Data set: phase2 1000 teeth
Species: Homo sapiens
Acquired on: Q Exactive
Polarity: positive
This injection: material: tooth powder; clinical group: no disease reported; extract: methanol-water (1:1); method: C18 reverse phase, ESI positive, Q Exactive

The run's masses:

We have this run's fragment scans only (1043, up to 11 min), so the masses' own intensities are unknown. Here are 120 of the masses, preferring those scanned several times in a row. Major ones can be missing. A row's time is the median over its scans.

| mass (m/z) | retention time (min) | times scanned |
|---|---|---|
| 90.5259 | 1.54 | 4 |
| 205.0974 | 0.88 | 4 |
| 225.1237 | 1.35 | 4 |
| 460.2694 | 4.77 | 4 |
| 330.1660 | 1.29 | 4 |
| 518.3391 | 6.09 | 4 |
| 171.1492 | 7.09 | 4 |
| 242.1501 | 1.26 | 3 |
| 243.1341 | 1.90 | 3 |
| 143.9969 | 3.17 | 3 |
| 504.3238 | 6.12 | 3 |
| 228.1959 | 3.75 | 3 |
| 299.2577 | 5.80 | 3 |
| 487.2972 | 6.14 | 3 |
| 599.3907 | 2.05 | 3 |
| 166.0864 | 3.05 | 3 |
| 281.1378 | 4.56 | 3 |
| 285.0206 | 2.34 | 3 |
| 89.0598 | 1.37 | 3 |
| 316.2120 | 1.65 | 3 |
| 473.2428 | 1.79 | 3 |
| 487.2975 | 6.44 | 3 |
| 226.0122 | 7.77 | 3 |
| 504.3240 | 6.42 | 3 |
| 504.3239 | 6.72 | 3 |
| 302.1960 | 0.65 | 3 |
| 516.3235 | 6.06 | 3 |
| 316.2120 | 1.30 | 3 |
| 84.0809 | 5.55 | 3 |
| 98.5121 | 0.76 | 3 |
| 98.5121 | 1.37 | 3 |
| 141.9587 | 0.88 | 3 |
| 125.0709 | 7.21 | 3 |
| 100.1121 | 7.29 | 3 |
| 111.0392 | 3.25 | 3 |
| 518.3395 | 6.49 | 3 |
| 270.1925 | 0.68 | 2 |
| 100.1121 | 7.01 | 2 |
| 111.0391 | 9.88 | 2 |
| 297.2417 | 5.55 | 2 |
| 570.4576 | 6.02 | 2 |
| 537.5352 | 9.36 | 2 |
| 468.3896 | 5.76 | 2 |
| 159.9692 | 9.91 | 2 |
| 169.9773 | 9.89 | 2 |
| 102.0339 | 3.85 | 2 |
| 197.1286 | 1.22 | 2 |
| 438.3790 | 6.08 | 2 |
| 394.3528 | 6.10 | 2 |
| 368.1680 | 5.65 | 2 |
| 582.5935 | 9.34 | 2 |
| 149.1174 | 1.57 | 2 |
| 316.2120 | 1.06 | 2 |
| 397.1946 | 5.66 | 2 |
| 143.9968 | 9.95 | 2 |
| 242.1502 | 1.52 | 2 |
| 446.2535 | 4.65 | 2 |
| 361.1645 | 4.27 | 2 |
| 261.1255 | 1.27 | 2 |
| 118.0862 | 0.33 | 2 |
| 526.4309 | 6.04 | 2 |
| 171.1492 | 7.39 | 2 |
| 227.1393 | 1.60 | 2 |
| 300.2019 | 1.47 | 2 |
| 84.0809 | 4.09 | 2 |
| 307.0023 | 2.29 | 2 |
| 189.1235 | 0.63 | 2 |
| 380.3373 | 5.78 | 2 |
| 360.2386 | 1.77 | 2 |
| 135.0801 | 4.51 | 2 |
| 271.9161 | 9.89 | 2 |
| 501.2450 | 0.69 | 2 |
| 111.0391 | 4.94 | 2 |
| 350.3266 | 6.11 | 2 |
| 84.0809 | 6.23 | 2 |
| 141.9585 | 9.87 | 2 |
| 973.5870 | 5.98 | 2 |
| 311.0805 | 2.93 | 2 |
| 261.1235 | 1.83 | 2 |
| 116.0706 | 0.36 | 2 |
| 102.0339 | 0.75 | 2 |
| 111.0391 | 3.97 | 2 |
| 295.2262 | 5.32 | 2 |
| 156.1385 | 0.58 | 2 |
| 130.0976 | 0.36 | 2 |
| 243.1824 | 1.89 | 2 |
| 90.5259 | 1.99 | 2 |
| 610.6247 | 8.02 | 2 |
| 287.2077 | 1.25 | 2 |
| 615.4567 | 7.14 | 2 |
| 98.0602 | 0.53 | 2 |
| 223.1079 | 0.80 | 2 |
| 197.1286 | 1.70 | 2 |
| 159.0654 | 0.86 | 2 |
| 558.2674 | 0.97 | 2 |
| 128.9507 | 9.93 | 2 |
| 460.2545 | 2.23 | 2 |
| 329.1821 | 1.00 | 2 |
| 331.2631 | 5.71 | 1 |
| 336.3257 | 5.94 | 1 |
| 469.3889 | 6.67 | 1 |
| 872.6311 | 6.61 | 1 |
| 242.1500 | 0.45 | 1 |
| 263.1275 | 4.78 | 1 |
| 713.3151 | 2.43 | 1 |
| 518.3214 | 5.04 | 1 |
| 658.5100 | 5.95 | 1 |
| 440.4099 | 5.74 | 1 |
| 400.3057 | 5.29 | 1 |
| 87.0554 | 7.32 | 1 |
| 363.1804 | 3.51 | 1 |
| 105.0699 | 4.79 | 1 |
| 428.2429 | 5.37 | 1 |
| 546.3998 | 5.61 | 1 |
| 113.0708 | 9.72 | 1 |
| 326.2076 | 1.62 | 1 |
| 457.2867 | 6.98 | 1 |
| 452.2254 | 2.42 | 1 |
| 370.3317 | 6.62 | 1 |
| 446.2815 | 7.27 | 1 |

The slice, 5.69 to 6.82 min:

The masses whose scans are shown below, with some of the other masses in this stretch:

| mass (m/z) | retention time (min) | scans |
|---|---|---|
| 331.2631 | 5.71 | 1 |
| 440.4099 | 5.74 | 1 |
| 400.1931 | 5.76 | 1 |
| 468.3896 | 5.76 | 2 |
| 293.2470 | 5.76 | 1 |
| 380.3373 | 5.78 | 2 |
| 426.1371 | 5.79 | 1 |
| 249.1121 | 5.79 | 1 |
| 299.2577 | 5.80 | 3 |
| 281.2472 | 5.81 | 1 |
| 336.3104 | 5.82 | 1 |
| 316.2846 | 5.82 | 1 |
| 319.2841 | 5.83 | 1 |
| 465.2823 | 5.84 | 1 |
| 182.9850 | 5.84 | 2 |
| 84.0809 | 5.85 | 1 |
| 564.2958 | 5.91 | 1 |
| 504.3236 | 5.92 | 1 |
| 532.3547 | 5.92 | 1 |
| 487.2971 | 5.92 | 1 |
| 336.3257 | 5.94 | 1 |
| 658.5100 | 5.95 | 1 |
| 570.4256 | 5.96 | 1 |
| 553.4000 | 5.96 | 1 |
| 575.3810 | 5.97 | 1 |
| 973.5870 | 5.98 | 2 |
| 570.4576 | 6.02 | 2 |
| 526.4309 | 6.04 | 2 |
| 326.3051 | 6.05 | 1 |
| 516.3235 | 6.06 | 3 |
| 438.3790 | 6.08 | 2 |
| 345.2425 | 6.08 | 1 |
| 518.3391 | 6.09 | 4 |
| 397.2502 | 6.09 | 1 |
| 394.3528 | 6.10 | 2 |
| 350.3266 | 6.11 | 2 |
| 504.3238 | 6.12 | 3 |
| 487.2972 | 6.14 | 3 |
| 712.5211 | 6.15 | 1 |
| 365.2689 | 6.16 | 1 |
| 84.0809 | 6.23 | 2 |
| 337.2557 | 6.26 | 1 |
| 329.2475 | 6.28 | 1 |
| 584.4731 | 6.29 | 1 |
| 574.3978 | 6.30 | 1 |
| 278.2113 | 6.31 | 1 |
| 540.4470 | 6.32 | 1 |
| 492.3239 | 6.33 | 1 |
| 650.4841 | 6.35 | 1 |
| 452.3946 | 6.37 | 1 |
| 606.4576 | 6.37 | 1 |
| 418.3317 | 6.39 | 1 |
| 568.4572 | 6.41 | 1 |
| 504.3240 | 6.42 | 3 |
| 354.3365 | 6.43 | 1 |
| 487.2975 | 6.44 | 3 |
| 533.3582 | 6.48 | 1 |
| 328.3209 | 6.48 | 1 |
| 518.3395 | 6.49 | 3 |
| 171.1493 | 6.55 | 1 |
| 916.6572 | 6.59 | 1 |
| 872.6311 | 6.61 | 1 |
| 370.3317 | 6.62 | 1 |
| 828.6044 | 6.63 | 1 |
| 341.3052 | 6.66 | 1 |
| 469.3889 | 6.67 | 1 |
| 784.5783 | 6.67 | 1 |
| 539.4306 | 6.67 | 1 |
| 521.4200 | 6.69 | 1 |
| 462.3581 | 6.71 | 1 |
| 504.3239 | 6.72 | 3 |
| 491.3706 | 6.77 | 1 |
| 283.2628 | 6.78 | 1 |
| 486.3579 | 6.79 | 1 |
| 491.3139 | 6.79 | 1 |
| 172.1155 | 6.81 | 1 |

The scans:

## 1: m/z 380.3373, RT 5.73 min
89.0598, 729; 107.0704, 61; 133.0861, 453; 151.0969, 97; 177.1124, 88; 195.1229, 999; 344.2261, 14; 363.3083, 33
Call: Tentatively 3,6,9,12-Tetraoxatetracosan-1-ol, CCCCCCCCCCCCOCCOCCOCCOCCO or a related isomer (C20H42O5, [M+NH4]+).
Assigned peaks: 195.1229 = C8H19O5+; 151.0969 = C6H15O4+; 107.0704 = C4H11O3+

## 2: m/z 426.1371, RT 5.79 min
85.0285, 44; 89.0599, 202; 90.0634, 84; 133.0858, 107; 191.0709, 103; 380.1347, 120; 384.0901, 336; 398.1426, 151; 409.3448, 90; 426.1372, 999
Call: Precursor loses CO to 398.1426, C3H6 to 384.0901. Small ions: 89.0599 C4H9O2+, 85.0285 C4H5O2+. Often a marker: 89.0599 (polyethylene glycol unit); isomers are possible. Candidate ion formulas, none certain: C23H24NO5S+, score 0.46; C17H25NNaO10+, score 0.41. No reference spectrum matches.

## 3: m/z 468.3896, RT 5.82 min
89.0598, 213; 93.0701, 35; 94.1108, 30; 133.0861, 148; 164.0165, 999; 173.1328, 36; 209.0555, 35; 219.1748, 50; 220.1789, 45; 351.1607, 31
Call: Best ion formula, uncertain: C24H54NO7+. Some main peaks are unassigned, so the spectrum may be mixed.

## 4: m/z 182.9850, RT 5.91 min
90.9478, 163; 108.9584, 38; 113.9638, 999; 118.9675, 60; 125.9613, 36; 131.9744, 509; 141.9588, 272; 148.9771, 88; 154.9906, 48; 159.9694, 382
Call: Reads as inorganic or metal-containing ion.

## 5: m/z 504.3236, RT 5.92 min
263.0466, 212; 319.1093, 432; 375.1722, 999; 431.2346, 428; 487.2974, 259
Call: Tentatively CC(C)(C)c1cc2c(c(C(C)(C)C)c1)OP(=O)(O)Oc1c(cc(C(C)(C)C)cc1C(C)(C)C)C2 (C29H43O4P, [M+NH4]+).
Assigned peaks: 487.2974 = C29H44O4P+ loss of NH3; 431.2346 = C25H36O4P+ loss of C4H11N; 375.1722 = C21H28O4P+; 319.1093 = C17H20O4P+; 263.0466 = C13H12O4P+
Candidates for C29H43O4P [M+NH4]+, with the chance of each: CC(C)(C)c1cc2c(c(C(C)(C)C)c1)OP(=O)(O)Oc1c(cc(C(C)(C)C)cc1C(C)(C)C)C2: 63%; none of these: 37%

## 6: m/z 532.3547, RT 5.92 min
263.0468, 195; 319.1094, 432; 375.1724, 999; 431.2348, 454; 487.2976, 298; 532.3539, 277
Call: Precursor loses C2H7N to 487.2976. Candidate ion formulas, none certain: C31H51NO4P+, score 0.39. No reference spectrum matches.

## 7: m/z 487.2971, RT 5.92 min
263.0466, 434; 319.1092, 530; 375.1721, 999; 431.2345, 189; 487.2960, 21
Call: Appears at about the same time as scan 5, and together they fit one molecule, C29H43O4P, as [M+NH4]+ there and [M+H]+ here. Tentatively CC(C)(C)c1cc2c(c(C(C)(C)C)c1)OP(=O)(O)Oc1c(cc(C(C)(C)C)cc1C(C)(C)C)C2 (C29H43O4P, [M+H]+).
Assigned peaks: 487.2960 = C29H44O4P+ (precursor); 431.2345 = C25H36O4P+ loss of C4H8; 375.1721 = C21H28O4P+; 319.1092 = C17H20O4P+; 263.0466 = C13H12O4P+
Candidates for C29H43O4P [M+H]+, with the chance of each: CC(C)(C)c1cc2c(c(C(C)(C)C)c1)OP(=O)(O)Oc1c(cc(C(C)(C)C)cc1C(C)(C)C)C2: 54%; CC(C)(C)c1ccc2c(C(C)(C)C)c1Cc1c(C(C)(C)C)ccc(c1C(C)(C)C)OP(=O)(O)O2: 4%; COP1(=O)Oc2c(cc(C(C)(C)C)cc2C(C)(C)C)-c2cc(C(C)(C)C)cc(C(C)(C)C)c2O1: 4%; CC(C)(C)c1cc2c(c(C(C)(C)C)c1)Cc1c(cc(C(C)(C)C)cc1C(C)(C)C)OP(=O)(O)O2: 4%; none of these: 34%

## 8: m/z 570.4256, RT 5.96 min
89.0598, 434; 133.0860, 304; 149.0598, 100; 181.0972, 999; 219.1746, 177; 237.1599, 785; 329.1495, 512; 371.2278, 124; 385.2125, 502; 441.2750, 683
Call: Level 3: C34H52N2O4 | [M+NH4]+ | Antioxidant 1024 or isomer | CC(C)(C)c1cc(CCC(=O)NNC(=O)CCc2cc(C(C)(C)C)c(O)c(C(C)(C)C)c2)cc(C(C)(C)C)c1O.
Assigned peaks: 441.2750 = C26H37N2O4+; 385.2125 = C22H29N2O4+; 329.1495 = C18H21N2O4+; 237.1599 = C13H21N2O2+; 219.1746 = C15H23O+; 181.0972 = C9H13N2O2+; 149.0598 = C9H9O2+

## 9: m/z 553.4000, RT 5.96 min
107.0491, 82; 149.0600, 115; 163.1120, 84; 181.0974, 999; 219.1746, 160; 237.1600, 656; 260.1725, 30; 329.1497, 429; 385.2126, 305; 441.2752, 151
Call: Elutes with scan 8, and together they fit one molecule, C34H52N2O4, as [M+NH4]+ there and [M+H]+ here. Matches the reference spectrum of Antioxidant 1024. Formula C34H52N2O4, ion [M+H]+, structure CC(C)(C)c1cc(CCC(=O)NNC(=O)CCc2cc(C(C)(C)C)c(O)c(C(C)(C)C)c2)cc(C(C)(C)C)c1O.
Assigned peaks: 441.2752 = C26H37N2O4+; 385.2126 = C22H29N2O4+; 329.1497 = C18H21N2O4+; 237.1600 = C13H21N2O2+; 219.1746 = C15H23O+; 181.0974 = C9H13N2O2+; 163.1120 = C11H15O+; 149.0600 = C9H9O2+

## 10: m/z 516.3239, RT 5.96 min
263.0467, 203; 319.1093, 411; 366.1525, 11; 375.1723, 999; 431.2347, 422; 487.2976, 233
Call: Best ion formula, uncertain: C32H42N3O3+. A better scan would help confirm this.
Assigned peaks: 487.2976 = C31H39N2O3+ loss of CH3N; 431.2347 = C27H31N2O3+ loss of C5H11N; 375.1723 = C23H23N2O3+; 319.1093 = C19H15N2O3+

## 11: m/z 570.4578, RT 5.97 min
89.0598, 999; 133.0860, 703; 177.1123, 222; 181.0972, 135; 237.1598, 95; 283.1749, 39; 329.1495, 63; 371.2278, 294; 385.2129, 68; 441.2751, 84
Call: Likely formula C29H60O9 ([M+NH4]+, ion C29H64NO9+).
Assigned peaks: 371.2278 = C16H35O9+; 177.1123 = C8H17O4+; 133.0860 = C6H13O3+; 89.0598 = C4H9O2+
Candidates for C29H60O9 [M+NH4]+, with the chance of each: CCCCCCCCCCCC(C)OCCOCCOCCOCCOCCOCCOCCOCCO: 26%; CCCCCCCCCCCCCOCCOCCOCCOCCOCCOCCOCCOCCO: 14%; CCCCCCCCCCC(CC)OCCOCCOCCOCCOCCOCCOCCOCCO (in silico): 4%; CCCCCCC(CCCCCC)OCCOCCOCCOCCOCCOCCOCCOCCO (in silico): 3%; none of these: 53%

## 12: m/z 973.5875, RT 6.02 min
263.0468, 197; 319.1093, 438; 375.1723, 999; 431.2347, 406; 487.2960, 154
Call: Appears at about the same time as scan 5, and the two masses fit one molecule, C29H43O4P, as [M+NH4]+ there and [2M+H]+ here. The ion is then C58H87O8P2+.
Assigned peaks: 431.2347 = C25H36O4P+; 375.1723 = C21H28O4P+; 319.1093 = C17H20O4P+; 263.0468 = C13H12O4P+

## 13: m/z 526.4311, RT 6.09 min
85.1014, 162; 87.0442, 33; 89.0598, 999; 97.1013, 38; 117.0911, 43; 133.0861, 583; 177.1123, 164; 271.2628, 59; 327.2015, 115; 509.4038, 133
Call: Likely formula C27H56O8 ([M+NH4]+, ion C27H60NO8+).
Assigned peaks: 509.4038 = C27H57O8+ loss of NH3; 327.2015 = C14H31O8+; 271.2628 = C17H35O2+; 117.0911 = C6H13O2+; 85.1014 = C6H13+
Candidates for C27H56O8 [M+NH4]+, with the chance of each: CCCCCCCCCCCCCOCCOCCOCCOCCOCCOCCOCCO: 19%; CCCCCCCCCCCC(C)OCCOCCOCCOCCOCCOCCOCCO (in silico): 10%; none of these: 71%

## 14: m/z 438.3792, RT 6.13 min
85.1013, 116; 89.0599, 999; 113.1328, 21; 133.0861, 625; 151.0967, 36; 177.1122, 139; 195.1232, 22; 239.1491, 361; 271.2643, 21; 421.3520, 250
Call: Likely formula C23H48O6 ([M+NH4]+, ion C23H52NO6+). Class: Organooxygen compounds.
Assigned peaks: 421.3520 = C23H49O6+ loss of NH3; 239.1491 = C10H23O6+; 85.1013 = C6H13+

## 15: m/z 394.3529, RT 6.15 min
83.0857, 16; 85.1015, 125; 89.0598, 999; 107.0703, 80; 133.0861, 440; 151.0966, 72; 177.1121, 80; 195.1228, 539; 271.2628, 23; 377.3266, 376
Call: Likely formula C21H44O5 ([M+NH4]+, ion C21H48NO5+).
Assigned peaks: 377.3266 = C21H45O5+ loss of NH3; 195.1228 = C8H19O5+; 151.0966 = C6H15O4+; 107.0703 = C4H11O3+; 85.1015 = C6H13+
Candidates for C21H44O5 [M+NH4]+, with the chance of each: 2-[2-[2-(2-tridecoxyethoxy)ethoxy]ethoxy]ethanol, CCCCCCCCCCCCCOCCOCCOCCOCCO: 13%; 2-[2-[2-(2-tridecan-7-yloxyethoxy)ethoxy]ethoxy]ethanol, CCCCCCC(CCCCCC)OCCOCCOCCOCCO: 6%; CCCCCCCCCCCC(C)OCCOCCOCCOCCO (in silico): 4%; none of these: 77%

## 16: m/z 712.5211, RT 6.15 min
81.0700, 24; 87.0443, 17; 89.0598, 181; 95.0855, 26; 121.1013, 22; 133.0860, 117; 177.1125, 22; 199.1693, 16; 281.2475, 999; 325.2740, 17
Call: Likely formula C36H70O12 ([M+NH4]+, ion C36H74NO12+). Class: Fatty Acyls.
Assigned peaks: 281.2475 = C18H33O2+; 133.0860 = C6H13O3+; 89.0598 = C4H9O2+
Candidates for C36H70O12 [M+NH4]+, with the chance of each: CCCCCCC(O)CC=CCCCCCCCC(=O)OCCOCCOCCOCCOCCOCCOCCOCCOCCO (in silico): 7%; CCCCCCC=CCCCCCCCC(=O)OCCOCCOCCOCCOCCOCCOCCOCCOCCOCCO (in silico): 3%; none of these: 90%

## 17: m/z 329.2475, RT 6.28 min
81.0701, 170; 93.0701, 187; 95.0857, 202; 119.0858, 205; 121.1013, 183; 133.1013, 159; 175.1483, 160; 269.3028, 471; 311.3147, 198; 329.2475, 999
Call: The ion is C22H33O2+.
Assigned peaks: 329.2475 = C22H33O2+ (precursor); 175.1483 = C13H19+; 133.1013 = C10H13+; 121.1013 = C9H13+; 119.0858 = C9H11+; 95.0857 = C7H11+; 93.0701 = C7H9+; 81.0701 = C6H9+

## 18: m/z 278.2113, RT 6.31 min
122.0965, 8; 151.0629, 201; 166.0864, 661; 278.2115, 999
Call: [M+H]+ of C17H27NO2: 2-Ethylhexyl 4-(dimethylamino)benzoate, CCCCC(CC)COC(=O)c1ccc(N(C)C)cc1.
Assigned peaks: 278.2115 = C17H28NO2+ (precursor); 166.0864 = C9H12NO2+; 151.0629 = C8H9NO2+•
Candidates for C17H27NO2 [M+H]+, with the chance of each: 2-Ethylhexyl 4-(dimethylamino)benzoate, CCCCC(CC)COC(=O)c1ccc(N(C)C)cc1: 93%; none of these: 7%

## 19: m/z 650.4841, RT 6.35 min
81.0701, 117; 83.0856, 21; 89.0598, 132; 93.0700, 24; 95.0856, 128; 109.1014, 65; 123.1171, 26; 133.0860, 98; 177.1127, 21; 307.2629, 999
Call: Likely formula C34H64O10 ([M+NH4]+, ion C34H68NO10+).
Assigned peaks: 307.2629 = C20H35O2+; 109.1014 = C8H13+; 95.0856 = C7H11+; 81.0701 = C6H9+
Candidates for C34H64O10 [M+NH4]+, with the chance of each: CCCCCC=CCC=CCCCCCCCC(=O)OCCOCCOCCOCCOCCOCCOCCOCCO (in silico): 19%; none of these: 81%

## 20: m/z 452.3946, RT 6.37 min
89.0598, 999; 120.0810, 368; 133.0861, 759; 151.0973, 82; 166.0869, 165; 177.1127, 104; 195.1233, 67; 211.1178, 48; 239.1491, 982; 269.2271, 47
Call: The ion is C24H54NO6+. Class: Organooxygen compounds.
Assigned peaks: 239.1491 = C10H23O6+; 211.1178 = C8H19O6+; 195.1233 = C8H19O5+; 151.0973 = C6H15O4+

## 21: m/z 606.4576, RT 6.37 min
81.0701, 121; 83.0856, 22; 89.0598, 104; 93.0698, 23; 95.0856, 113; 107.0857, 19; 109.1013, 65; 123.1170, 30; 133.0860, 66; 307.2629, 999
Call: Likely formula C32H60O9 ([M+NH4]+, ion C32H64NO9+).
Assigned peaks: 307.2629 = C20H35O2+; 109.1013 = C8H13+; 95.0856 = C7H11+; 81.0701 = C6H9+
Candidates for C32H60O9 [M+NH4]+, with the chance of each: CCCCCC=CCC=CCCCCCCCC(=O)OCCOCCOCCOCCOCCOCCOCCO (in silico): 18%; none of these: 82%

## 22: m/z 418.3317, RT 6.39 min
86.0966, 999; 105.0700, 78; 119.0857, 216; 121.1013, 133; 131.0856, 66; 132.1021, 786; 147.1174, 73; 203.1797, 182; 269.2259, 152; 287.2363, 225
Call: Likely formula C26H43NO3 ([M+H]+, ion C26H44NO3+).
Assigned peaks: 287.2363 = C20H31O+; 269.2259 = C20H29+; 203.1797 = C15H23+; 147.1174 = C11H15+; 132.1021 = C6H14NO2+; 131.0856 = C10H11+; 121.1013 = C9H13+; 119.0857 = C9H11+; 105.0700 = C8H9+; 86.0966 = C5H12N+

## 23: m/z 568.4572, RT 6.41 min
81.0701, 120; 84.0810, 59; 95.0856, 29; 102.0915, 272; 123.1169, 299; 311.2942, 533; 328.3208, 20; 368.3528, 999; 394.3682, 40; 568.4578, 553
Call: The ion is C33H62NO6+.
Assigned peaks: 568.4578 = C33H62NO6+ (precursor); 368.3528 = C23H46NO2+; 311.2942 = C20H39O2+; 123.1169 = C9H15+; 102.0915 = C5H12NO+; 84.0810 = C5H10N+; 81.0701 = C6H9+

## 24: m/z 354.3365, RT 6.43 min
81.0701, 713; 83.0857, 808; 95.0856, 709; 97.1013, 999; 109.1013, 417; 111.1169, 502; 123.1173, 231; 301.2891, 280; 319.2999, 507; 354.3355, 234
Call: The ion is C22H44NO2+.
Assigned peaks: 354.3355 = C22H44NO2+ (precursor); 319.2999 = C22H39O+ loss of H2O + NH3; 301.2891 = C22H37+ loss of 2 H2O + NH3; 123.1173 = C9H15+; 111.1169 = C8H15+; 109.1013 = C8H13+; 97.1013 = C7H13+; 95.0856 = C7H11+; 83.0857 = C6H11+; 81.0701 = C6H9+

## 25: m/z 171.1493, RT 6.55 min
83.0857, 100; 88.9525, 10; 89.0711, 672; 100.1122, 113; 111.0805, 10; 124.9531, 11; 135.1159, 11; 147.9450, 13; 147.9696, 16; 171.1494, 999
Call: Likely formula C9H18N2O ([M+H]+, ion C9H19N2O+).
Assigned peaks: 171.1494 = C9H19N2O+ (precursor); 100.1122 = C6H14N+ loss of C3H5NO; 89.0711 = C3H9N2O+ loss of C6H10; 83.0857 = C6H11+ loss of C3H8N2O
Candidates for C9H18N2O [M+H]+, with the chance of each: 1-Cyclohexyl-3-ethylurea, CCNC(=O)NC1CCCCC1: 24%; 2-amino-N-cyclohexylpropanamide, CC(N)C(=O)NC1CCCCC1: 7%; none of these: 69%

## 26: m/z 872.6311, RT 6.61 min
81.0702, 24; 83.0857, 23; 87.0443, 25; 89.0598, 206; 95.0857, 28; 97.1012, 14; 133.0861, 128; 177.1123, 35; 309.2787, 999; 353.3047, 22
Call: Likely formula C44H86O15 ([M+NH4]+, ion C44H90NO15+).
Assigned peaks: 309.2787 = C20H37O2+; 133.0861 = C6H13O3+; 89.0598 = C4H9O2+
Candidates for C44H86O15 [M+NH4]+, with the chance of each: CCCCCCCCC=CCCCCCCCC(=O)OCCOCCOCCOCCOCCOCCOCCOCCOCCOCCOCCOCCOCCO (in silico): 20%; none of these: 80%

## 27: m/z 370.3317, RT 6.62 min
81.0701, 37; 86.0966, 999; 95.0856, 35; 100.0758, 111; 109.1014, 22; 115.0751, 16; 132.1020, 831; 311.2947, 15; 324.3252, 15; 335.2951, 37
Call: Likely formula C22H43NO3 ([M+H]+, ion C22H44NO3+). Class: Carboxylic acids and derivatives.
Assigned peaks: 132.1020 = C6H14NO2+; 100.0758 = C5H10NO+; 86.0966 = C5H12N+

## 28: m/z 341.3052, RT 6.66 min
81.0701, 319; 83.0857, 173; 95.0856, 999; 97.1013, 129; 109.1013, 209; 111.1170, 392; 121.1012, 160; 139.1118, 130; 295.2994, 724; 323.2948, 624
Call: Likely formula C21H40O3 ([M+H]+, ion C21H41O3+).
Assigned peaks: 323.2948 = C21H39O2+ loss of H2O; 295.2994 = C20H39O+ loss of CH2O2; 139.1118 = C9H15O+; 121.1012 = C9H13+; 111.1170 = C8H15+; 109.1013 = C8H13+; 97.1013 = C7H13+; 95.0856 = C7H11+; 83.0857 = C6H11+; 81.0701 = C6H9+
Candidates for C21H40O3 [M+H]+, with the chance of each: 11-oxohenicosanoic acid, CCCCCCCCCCC(=O)CCCCCCCCCC(=O)O: 13%; none of these: 87%

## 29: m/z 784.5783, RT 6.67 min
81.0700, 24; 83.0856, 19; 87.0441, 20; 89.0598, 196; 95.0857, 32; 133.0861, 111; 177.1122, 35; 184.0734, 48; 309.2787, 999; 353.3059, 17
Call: Likely formula C40H78O13 ([M+NH4]+, ion C40H82NO13+).
Assigned peaks: 309.2787 = C20H37O2+; 133.0861 = C6H13O3+; 89.0598 = C4H9O2+
Candidates for C40H78O13 [M+NH4]+, with the chance of each: CCCCCCCCC=CCCCCCCCC(=O)OCCOCCOCCOCCOCCOCCOCCOCCOCCOCCOCCO (in silico): 20%; none of these: 80%

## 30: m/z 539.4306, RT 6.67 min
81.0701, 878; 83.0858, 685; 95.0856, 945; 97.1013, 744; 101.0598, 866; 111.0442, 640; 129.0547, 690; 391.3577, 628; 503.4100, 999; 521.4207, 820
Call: Best ion formula, uncertain: C32H59O6+. This ion alone may not settle the call.
Assigned peaks: 521.4207 = C32H57O5+ loss of H2O; 503.4100 = C32H55O4+ loss of 2 H2O; 391.3577 = C26H47O2+; 129.0547 = C6H9O3+; 111.0442 = C6H7O2+; 101.0598 = C5H9O2+; 97.1013 = C7H13+; 95.0856 = C7H11+; 83.0858 = C6H11+; 81.0701 = C6H9+

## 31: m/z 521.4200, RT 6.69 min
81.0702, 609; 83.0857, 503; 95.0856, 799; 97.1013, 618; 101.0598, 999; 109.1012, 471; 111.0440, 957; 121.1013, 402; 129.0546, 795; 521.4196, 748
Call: Best ion formula, uncertain: C32H57O5+.
Assigned peaks: 521.4196 = C32H57O5+ (precursor); 129.0546 = C6H9O3+; 121.1013 = C9H13+; 111.0440 = C6H7O2+; 109.1012 = C8H13+; 101.0598 = C5H9O2+; 97.1013 = C7H13+; 95.0856 = C7H11+; 83.0857 = C6H11+; 81.0702 = C6H9+

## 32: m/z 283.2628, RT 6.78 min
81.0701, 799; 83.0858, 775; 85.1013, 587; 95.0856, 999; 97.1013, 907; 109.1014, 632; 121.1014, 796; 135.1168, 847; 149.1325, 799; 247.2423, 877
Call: The ion is C18H35O2+.
Assigned peaks: 247.2423 = C18H31+ loss of 2 H2O; 149.1325 = C11H17+; 135.1168 = C10H15+; 121.1014 = C9H13+; 109.1014 = C8H13+; 97.1013 = C7H13+; 95.0856 = C7H11+; 85.1013 = C6H13+; 83.0858 = C6H11+; 81.0701 = C6H9+

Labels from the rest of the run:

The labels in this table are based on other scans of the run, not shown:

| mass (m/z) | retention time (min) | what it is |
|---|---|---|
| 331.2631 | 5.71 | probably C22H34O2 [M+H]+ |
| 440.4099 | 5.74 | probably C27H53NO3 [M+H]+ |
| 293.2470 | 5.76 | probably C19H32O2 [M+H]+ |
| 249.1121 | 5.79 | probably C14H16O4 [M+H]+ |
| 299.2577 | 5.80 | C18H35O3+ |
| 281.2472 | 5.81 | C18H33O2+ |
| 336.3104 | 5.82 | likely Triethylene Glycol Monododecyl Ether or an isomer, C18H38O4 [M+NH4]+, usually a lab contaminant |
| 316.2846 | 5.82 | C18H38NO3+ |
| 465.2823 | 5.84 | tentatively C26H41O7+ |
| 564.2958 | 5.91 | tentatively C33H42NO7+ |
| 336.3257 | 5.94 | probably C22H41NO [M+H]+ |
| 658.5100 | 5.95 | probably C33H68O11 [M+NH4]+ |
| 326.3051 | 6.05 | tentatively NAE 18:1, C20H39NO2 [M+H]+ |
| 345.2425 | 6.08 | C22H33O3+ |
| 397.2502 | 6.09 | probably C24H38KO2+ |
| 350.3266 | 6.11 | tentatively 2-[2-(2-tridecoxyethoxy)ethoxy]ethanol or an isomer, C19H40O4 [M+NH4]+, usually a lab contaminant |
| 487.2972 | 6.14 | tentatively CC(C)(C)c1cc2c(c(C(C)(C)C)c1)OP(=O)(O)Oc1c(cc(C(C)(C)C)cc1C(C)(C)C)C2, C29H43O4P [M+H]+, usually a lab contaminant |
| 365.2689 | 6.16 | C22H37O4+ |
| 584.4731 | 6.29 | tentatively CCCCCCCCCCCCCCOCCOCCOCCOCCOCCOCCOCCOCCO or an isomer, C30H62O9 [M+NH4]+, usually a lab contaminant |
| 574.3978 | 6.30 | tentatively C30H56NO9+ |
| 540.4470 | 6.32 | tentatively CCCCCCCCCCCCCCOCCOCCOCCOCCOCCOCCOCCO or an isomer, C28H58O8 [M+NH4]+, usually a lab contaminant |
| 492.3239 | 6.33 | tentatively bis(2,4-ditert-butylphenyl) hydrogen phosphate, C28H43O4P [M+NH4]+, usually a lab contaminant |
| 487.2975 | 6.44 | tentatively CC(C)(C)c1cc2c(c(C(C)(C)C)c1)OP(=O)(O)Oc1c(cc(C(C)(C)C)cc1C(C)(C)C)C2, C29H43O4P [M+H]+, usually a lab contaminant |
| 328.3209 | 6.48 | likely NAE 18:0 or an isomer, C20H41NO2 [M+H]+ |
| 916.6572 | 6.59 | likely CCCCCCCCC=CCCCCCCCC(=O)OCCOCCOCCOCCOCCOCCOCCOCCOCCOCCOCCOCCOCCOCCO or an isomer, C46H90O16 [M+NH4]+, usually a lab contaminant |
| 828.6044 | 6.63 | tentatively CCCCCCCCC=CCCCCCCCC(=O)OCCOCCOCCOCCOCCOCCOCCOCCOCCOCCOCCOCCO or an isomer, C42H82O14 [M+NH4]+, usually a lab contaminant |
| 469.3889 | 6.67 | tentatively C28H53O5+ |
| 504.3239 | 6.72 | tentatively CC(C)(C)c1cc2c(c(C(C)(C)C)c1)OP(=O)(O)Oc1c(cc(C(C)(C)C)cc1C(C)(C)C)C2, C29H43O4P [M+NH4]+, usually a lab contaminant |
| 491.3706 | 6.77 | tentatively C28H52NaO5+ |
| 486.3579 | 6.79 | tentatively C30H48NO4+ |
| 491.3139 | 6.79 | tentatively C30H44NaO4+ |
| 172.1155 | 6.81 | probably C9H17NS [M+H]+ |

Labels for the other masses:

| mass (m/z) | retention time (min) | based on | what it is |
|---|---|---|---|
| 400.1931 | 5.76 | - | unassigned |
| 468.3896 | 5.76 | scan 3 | tentatively C24H54NO7+ (the spectrum may be mixed), in a PEG-type series, so probably a contaminant |
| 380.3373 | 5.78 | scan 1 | tentatively 3,6,9,12-Tetraoxatetracosan-1-ol or an isomer, C20H42O5 [M+NH4]+, usually a lab contaminant |
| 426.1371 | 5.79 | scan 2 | unassigned |
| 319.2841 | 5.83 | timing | probably [M+H]+ of the molecule that gives 336.3104 (likely Triethylene Glycol Monododecyl Ether or an isomer), usually a lab contaminant |
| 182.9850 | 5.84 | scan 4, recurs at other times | probably an inorganic or metal-containing ion (perhaps background, or a peak's tail) |
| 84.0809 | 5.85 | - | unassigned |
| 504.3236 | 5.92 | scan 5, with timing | probably [M+NH4]+ of the molecule that gives 487.2971 (C29H43O4P), usually a lab contaminant |
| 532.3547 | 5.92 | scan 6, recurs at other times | unassigned (perhaps background, or a peak's tail) |
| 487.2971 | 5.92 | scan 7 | tentatively CC(C)(C)c1cc2c(c(C(C)(C)C)c1)OP(=O)(O)Oc1c(cc(C(C)(C)C)cc1C(C)(C)C)C2, C29H43O4P [M+H]+, usually a lab contaminant |
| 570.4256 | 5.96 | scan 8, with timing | probably [M+NH4]+ of the molecule that gives 553.4000 (putatively Antioxidant 1024), usually a lab contaminant |
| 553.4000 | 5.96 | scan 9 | putatively Antioxidant 1024, C34H52N2O4 [M+H]+, usually a lab contaminant |
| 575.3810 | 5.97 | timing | probably [M+Na]+ of the molecule that gives 553.4000 (putatively Antioxidant 1024), usually a lab contaminant |
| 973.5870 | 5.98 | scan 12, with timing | probably [2M+H]+ of the molecule that gives 487.2971 (C29H43O4P), usually a lab contaminant |
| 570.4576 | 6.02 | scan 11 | probably C29H60O9 [M+NH4]+, in a PEG-type series, so probably a contaminant |
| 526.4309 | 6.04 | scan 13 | probably C27H56O8 [M+NH4]+, in a PEG-type series, so probably a contaminant |
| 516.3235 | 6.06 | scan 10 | tentatively C32H42N3O3+ |
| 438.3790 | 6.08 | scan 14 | probably C23H48O6 [M+NH4]+, in a PEG-type series, so probably a contaminant |
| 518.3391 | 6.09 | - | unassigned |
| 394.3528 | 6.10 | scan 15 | probably C21H44O5 [M+NH4]+, in a PEG-type series, so probably a contaminant |
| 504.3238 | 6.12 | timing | probably [M+NH4]+ of the molecule that gives 487.2972 (C29H43O4P), usually a lab contaminant |
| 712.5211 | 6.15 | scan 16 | probably C36H70O12 [M+NH4]+ |
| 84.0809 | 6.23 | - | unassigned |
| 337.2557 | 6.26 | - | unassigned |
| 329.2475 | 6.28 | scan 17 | C22H33O2+ |
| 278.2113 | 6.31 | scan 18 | 2-Ethylhexyl 4-(dimethylamino)benzoate, C17H27NO2 [M+H]+ |
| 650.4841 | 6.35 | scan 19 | probably C34H64O10 [M+NH4]+ |
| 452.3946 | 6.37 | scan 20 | C24H54NO6+ |
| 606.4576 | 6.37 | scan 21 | probably C32H60O9 [M+NH4]+ |
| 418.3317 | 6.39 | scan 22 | probably C26H43NO3 [M+H]+ |
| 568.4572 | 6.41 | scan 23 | C33H62NO6+ |
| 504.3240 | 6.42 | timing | probably [M+NH4]+ of the molecule that gives 487.2975 (C29H43O4P), usually a lab contaminant |
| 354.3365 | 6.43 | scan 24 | C22H44NO2+ |
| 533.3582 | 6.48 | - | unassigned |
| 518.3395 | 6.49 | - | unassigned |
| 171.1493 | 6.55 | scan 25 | probably C9H18N2O [M+H]+ |
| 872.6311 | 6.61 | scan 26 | probably C44H86O15 [M+NH4]+ |
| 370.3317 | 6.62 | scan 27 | probably C22H43NO3 [M+H]+ |
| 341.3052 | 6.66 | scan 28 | probably C21H40O3 [M+H]+ |
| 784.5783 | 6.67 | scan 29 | probably C40H78O13 [M+NH4]+ |
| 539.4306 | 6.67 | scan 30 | tentatively C32H59O6+ |
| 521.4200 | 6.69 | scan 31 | tentatively C32H57O5+ |
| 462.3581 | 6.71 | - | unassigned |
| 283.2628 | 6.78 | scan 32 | C18H35O2+ |

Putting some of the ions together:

- At 5.82 min, 2 masses probably come from one molecule, likely Triethylene Glycol Monododecyl Ether or an isomer (C18H38O4), usually a lab contaminant: 336.3104 [M+NH4]+ and 319.2841 [M+H]+.
- At 5.92 min, 3 masses probably come from one molecule, tentatively CC(C)(C)c1cc2c(c(C(C)(C)C)c1)OP(=O)(O)Oc1c(cc(C(C)(C)C)cc1C(C)(C)C)C2 (C29H43O4P), usually a lab contaminant: 487.2971 [M+H]+, 504.3236 [M+NH4]+ and 973.5870 [2M+H]+.
- At 5.96 min, 3 masses probably come from one molecule, putatively Antioxidant 1024 (C34H52N2O4), usually a lab contaminant: 553.4000 [M+H]+, 575.3810 [M+Na]+ and 570.4256 [M+NH4]+.
- At 6.14 min, 2 masses probably come from one molecule, tentatively CC(C)(C)c1cc2c(c(C(C)(C)C)c1)OP(=O)(O)Oc1c(cc(C(C)(C)C)cc1C(C)(C)C)C2 (C29H43O4P), usually a lab contaminant: 487.2972 [M+H]+ and 504.3238 [M+NH4]+.
- At 6.44 min, 2 masses probably come from one molecule, tentatively CC(C)(C)c1cc2c(c(C(C)(C)C)c1)OP(=O)(O)Oc1c(cc(C(C)(C)C)cc1C(C)(C)C)C2 (C29H43O4P), usually a lab contaminant: 487.2975 [M+H]+ and 504.3240 [M+NH4]+.